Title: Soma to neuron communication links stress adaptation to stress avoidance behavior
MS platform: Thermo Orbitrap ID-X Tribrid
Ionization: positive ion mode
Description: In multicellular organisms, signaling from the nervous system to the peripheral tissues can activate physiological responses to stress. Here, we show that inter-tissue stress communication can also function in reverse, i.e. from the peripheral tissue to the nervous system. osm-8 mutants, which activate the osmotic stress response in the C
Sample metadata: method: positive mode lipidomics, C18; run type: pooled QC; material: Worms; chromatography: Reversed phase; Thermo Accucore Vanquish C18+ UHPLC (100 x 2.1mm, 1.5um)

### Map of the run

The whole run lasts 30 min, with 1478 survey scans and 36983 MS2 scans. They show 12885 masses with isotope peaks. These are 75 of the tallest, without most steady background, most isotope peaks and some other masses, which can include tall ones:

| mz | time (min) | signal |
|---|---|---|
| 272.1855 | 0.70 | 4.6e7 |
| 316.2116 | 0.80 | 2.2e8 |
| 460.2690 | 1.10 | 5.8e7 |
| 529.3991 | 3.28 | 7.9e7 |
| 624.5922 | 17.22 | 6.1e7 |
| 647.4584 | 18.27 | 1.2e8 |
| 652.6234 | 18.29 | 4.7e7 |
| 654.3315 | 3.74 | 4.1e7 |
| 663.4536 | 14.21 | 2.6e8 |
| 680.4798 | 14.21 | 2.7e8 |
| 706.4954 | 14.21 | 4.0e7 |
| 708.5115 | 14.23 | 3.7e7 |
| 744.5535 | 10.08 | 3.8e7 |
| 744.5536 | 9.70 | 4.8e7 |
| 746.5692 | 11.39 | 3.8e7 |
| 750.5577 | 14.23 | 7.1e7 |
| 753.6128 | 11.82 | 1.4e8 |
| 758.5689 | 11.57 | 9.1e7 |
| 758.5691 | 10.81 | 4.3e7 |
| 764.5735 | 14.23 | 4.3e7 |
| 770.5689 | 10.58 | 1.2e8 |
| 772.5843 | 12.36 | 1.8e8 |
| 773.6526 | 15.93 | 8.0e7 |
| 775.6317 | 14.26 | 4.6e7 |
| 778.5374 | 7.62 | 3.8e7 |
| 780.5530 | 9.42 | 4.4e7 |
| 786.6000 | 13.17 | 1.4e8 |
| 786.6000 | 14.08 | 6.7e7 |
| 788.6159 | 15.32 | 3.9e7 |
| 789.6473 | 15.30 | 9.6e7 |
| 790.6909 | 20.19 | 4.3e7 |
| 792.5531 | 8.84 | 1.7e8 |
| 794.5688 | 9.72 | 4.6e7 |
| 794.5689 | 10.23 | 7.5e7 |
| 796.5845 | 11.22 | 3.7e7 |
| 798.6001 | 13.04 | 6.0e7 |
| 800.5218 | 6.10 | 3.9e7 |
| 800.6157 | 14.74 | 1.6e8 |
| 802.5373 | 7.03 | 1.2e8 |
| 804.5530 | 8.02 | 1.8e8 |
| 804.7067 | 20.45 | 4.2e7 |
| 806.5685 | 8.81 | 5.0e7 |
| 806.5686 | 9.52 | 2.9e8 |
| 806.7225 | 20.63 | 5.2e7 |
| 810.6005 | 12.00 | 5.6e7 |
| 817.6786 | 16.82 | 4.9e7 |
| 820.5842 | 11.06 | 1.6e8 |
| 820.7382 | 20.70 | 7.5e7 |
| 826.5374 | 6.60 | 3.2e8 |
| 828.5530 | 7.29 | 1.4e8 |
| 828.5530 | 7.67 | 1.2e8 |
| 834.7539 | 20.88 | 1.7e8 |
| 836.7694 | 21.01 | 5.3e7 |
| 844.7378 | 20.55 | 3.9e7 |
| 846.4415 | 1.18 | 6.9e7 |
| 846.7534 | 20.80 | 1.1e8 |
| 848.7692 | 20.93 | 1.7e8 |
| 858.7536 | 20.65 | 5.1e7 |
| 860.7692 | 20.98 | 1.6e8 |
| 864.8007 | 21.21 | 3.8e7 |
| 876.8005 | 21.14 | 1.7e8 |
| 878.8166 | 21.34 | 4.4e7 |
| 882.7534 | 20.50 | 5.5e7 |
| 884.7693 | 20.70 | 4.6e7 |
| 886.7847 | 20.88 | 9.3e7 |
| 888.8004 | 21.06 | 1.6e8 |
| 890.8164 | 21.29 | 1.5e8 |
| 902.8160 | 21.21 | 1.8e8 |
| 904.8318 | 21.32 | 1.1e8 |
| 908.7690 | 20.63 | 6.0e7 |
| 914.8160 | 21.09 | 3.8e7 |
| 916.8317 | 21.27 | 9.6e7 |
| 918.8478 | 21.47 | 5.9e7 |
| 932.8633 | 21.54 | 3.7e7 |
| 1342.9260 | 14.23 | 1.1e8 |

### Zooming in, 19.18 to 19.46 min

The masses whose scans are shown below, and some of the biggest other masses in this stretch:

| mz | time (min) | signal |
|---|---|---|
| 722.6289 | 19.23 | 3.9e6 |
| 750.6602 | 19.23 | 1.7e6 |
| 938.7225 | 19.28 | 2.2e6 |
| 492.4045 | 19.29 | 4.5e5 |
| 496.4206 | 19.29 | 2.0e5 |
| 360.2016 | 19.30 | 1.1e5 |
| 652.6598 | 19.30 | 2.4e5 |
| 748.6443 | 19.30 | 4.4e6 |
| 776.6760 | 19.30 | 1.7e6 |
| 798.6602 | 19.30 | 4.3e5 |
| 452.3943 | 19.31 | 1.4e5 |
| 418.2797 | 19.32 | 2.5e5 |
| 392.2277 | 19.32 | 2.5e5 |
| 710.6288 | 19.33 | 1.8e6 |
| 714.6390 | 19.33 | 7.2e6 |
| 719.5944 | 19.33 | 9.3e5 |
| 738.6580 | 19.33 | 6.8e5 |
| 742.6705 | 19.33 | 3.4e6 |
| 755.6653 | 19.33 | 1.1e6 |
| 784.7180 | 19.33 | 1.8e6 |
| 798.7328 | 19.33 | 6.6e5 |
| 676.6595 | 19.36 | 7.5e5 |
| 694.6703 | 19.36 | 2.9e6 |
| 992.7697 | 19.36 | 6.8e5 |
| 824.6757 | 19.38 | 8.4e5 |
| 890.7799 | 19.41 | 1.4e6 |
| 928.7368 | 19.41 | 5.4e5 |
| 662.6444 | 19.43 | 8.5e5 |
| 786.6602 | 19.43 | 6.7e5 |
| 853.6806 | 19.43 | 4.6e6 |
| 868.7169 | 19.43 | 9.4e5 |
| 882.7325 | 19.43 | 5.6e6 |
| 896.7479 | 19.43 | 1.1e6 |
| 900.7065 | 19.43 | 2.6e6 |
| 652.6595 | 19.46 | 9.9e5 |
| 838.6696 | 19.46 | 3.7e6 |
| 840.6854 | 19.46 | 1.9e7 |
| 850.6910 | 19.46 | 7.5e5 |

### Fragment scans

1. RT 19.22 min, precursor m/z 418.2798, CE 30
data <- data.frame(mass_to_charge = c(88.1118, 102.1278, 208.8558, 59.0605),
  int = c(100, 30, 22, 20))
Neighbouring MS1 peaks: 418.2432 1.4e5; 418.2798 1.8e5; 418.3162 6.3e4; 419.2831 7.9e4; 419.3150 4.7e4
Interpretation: Tentative composition C21H40NO7+. This scan alone may not settle the call. The spectrum may be mixed.
Peak formulas, by exact mass:
  102.1278 C6H16N+
  88.1118 C5H14N+

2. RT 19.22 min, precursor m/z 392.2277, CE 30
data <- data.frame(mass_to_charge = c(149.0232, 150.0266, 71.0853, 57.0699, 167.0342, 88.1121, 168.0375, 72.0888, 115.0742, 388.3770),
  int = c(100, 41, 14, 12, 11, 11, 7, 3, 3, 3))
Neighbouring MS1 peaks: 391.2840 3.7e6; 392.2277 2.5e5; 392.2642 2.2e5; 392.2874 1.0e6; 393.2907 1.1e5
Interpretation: Tentative composition C18H34NO8+. This ion alone may not settle the call. The spectrum may be mixed.
Peak formulas, by exact mass:
  167.0342 C8H7O4+
  149.0232 C8H5O3+
  88.1121 C5H14N+
  71.0853 C5H11+
  57.0699 C4H9+

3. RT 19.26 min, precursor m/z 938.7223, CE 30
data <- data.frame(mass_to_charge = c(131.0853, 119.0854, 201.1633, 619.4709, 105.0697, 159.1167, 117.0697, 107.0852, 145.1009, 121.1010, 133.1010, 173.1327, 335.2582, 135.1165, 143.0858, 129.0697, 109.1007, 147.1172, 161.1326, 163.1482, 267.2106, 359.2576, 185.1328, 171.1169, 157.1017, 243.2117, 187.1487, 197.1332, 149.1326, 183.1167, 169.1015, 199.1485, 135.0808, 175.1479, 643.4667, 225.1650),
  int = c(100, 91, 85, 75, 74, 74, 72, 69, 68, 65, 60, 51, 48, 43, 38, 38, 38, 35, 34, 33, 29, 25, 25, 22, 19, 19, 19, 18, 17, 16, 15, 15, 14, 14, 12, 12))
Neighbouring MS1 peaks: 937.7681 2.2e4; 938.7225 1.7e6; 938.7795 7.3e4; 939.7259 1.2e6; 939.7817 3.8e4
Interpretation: Likely formula C61H92O6 ([M+NH4]+, ion C61H96NO6+). Likely class: Glycerolipids.
Peak formulas, by exact mass:
  619.4709 C41H63O4+
  359.2576 C23H35O3+
  335.2582 C21H35O3+
  267.2106 C20H27+
  201.1633 C15H21+
  199.1485 C15H19+
  187.1487 C14H19+
  185.1328 C14H17+
  183.1167 C14H15+
  175.1479 C13H19+
  173.1327 C13H17+
  171.1169 C13H15+
  169.1015 C13H13+
  163.1482 C12H19+
  161.1326 C12H17+
  159.1167 C12H15+
  157.1017 C12H13+
  149.1326 C11H17+
  147.1172 C11H15+
  145.1009 C11H13+
  143.0858 C11H11+
  135.1165 C10H15+
  135.0808 C9H11O+
  133.1010 C10H13+
  131.0853 C10H11+
  129.0697 C10H9+
  121.1010 C9H13+
  119.0854 C9H11+
  117.0697 C9H9+
  109.1007 C8H13+
  107.0852 C8H11+
  105.0697 C8H9+

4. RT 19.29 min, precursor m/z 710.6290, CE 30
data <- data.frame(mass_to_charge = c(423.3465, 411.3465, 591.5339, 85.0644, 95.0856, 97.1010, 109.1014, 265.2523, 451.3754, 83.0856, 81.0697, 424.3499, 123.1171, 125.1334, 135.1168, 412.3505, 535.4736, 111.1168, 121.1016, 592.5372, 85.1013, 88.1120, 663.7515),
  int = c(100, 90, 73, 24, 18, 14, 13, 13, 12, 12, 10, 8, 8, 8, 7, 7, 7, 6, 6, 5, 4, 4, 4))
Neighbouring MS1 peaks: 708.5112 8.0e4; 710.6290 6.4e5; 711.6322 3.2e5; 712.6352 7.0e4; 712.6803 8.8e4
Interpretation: Likely formula C43H80O6 ([M+NH4]+, ion C43H84NO6+). Likely class: Glycerolipids.
Peak formulas, by exact mass:
  591.5339 C38H71O4+
  423.3465 C26H47O4+
  411.3465 C25H47O4+
  265.2523 C18H33O+
  135.1168 C10H15+
  123.1171 C9H15+
  121.1016 C9H13+
  111.1168 C8H15+
  109.1014 C8H13+
  97.1010 C7H13+
  95.0856 C7H11+
  85.1013 C6H13+
  85.0644 C5H9O+
  83.0856 C6H11+
  81.0697 C6H9+

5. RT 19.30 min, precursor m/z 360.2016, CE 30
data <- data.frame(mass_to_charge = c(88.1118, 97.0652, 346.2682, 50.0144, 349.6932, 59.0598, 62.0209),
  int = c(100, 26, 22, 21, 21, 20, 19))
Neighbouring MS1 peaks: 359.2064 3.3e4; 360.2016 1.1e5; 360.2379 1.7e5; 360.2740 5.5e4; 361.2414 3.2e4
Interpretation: Tentative composition C17H30NO7+. This ion alone may not settle the call. The spectrum may be mixed.
Peak formulas, by exact mass:
  97.0652 C6H9O+
  88.1118 C5H14N+
  50.0144 C4H2+•

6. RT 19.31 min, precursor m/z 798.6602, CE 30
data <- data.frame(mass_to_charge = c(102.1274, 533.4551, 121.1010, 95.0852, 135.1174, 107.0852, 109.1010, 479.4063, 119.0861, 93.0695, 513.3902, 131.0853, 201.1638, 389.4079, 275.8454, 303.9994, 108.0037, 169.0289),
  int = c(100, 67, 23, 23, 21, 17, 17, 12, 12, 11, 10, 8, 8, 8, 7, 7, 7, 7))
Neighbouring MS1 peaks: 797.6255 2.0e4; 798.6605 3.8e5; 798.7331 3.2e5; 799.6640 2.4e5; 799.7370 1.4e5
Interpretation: The ion is C50H88NO6+. Likely class: Glycerolipids.
Peak formulas, by exact mass:
  533.4551 C34H61O4+
  201.1638 C15H21+
  135.1174 C10H15+
  131.0853 C10H11+
  121.1010 C9H13+
  119.0861 C9H11+
  109.1010 C8H13+
  107.0852 C8H11+
  95.0852 C7H11+
  93.0695 C7H9+

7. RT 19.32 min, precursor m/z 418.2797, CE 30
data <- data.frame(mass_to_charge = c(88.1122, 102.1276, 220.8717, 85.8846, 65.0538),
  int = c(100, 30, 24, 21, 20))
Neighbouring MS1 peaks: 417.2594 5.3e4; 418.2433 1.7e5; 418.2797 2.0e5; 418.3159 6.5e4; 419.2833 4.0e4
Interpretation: Tentative composition C21H40NO7+. This scan alone may not settle the call. The spectrum may be mixed.
Peak formulas, by exact mass:
  102.1276 C6H16N+
  88.1122 C5H14N+

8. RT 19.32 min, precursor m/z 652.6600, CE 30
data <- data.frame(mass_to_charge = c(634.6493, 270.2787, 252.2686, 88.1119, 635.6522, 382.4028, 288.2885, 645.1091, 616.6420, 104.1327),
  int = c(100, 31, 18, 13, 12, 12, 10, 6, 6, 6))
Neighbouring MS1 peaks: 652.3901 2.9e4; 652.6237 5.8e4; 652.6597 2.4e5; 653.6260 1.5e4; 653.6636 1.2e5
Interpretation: Likely formula C42H85NO3 ([M+H]+, ion C42H86NO3+). Likely class: Sphingolipids.
Peak formulas, by exact mass:
  634.6493 C42H84NO2+ (H2O lost)
  382.4028 C25H52NO+
  288.2885 C17H38NO2+
  270.2787 C17H36NO+
  252.2686 C17H34N+
  88.1119 C5H14N+

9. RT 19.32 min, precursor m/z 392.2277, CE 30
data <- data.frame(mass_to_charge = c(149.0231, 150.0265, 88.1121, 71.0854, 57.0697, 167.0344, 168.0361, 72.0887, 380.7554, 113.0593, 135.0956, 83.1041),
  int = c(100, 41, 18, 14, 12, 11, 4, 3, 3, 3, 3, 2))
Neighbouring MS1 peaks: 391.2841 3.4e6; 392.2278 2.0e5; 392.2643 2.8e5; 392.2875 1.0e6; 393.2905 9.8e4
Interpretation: Tentative composition C18H34NO8+. This ion alone may not settle the call. The spectrum may be mixed.
Peak formulas, by exact mass:
  167.0344 C8H7O4+
  149.0231 C8H5O3+
  88.1121 C5H14N+
  71.0854 C5H11+
  57.0697 C4H9+

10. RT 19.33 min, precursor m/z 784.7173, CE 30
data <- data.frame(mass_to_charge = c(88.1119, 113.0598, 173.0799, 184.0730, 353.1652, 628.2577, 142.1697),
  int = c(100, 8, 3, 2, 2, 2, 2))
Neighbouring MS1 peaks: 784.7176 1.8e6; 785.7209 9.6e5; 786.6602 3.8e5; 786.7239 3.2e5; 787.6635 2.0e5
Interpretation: Tentative composition C51H94NO4+. This scan alone may not settle the call.
Peak formulas, by exact mass:
  113.0598 C6H9O2+

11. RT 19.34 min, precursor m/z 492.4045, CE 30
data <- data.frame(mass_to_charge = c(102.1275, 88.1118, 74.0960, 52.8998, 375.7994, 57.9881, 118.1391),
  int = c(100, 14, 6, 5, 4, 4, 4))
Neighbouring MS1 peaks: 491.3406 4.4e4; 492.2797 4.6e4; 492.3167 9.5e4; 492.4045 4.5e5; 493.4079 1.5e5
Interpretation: Tentative composition C30H54NO4+.

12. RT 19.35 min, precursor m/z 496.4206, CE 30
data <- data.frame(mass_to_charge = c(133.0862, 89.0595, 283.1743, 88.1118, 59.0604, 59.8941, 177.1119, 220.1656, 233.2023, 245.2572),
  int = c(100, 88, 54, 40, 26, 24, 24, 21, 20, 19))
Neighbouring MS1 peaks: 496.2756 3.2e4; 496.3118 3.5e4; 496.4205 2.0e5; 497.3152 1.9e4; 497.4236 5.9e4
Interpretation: Tentative composition C26H58NO7+.
Peak formulas, by exact mass:
  283.1743 C12H27O7+

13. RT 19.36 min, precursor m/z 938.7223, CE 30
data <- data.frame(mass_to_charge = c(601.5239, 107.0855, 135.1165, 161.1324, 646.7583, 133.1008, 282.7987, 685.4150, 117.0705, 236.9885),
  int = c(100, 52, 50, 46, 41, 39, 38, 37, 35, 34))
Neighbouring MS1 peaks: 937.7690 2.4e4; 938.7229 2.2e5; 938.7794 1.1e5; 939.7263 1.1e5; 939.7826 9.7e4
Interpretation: The ion is C61H96NO6+. This scan alone may not settle the call.

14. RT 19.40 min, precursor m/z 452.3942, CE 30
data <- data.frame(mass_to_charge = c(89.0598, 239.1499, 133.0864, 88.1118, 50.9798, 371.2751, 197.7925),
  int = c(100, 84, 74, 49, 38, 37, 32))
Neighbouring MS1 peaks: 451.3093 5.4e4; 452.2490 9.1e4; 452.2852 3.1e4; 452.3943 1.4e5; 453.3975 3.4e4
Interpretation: Tentative composition C24H54NO6+. This scan alone may not settle the call. The spectrum may be mixed.

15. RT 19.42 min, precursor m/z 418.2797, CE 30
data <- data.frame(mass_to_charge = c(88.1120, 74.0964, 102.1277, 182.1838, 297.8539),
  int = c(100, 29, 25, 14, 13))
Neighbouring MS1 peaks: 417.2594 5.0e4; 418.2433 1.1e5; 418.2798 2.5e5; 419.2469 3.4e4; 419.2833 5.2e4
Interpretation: Tentative composition C21H40NO7+.
Peak formulas, by exact mass:
  102.1277 C6H16N+
  88.1120 C5H14N+
  74.0964 C4H12N+

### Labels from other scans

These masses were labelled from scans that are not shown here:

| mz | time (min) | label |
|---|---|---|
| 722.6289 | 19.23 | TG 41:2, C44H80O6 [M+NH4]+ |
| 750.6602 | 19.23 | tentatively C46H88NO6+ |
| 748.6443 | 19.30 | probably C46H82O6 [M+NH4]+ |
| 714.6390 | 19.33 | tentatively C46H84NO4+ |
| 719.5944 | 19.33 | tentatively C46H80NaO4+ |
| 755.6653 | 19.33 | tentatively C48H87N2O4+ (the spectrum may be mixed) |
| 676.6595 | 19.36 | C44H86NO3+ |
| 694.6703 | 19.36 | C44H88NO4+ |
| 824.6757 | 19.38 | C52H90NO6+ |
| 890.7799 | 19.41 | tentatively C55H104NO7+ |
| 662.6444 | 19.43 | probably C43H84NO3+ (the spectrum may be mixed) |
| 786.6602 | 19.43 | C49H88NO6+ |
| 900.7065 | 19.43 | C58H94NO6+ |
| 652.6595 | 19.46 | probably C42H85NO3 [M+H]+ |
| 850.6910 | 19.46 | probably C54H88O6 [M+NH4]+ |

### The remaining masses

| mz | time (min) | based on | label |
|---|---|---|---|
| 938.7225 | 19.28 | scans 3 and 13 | probably C61H92O6 [M+NH4]+ |
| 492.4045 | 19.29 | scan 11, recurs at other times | tentatively C30H54NO4+ (perhaps background, or a peak's tail) |
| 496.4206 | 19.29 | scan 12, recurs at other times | tentatively C26H58NO7+ (perhaps background, or a peak's tail) |
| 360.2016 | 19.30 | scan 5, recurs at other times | tentatively C17H30NO7+ (the spectrum may be mixed) (perhaps background, or a peak's tail) |
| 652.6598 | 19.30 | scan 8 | probably C42H85NO3 [M+H]+ |
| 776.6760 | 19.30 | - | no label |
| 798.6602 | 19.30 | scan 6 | C50H88NO6+ |
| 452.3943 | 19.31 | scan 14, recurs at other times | tentatively C24H54NO6+ (the spectrum may be mixed) (perhaps background, or a peak's tail) |
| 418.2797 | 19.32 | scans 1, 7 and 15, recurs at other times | tentatively C21H40NO7+ (the spectrum may be mixed) (perhaps background, or a peak's tail) |
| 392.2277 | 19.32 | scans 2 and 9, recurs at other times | tentatively C18H34NO8+ (the spectrum may be mixed) (perhaps background, or a peak's tail) |
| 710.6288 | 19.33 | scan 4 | probably C43H80O6 [M+NH4]+ |
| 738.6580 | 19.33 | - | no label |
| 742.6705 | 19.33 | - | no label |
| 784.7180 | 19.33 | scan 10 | tentatively C51H94NO4+ |
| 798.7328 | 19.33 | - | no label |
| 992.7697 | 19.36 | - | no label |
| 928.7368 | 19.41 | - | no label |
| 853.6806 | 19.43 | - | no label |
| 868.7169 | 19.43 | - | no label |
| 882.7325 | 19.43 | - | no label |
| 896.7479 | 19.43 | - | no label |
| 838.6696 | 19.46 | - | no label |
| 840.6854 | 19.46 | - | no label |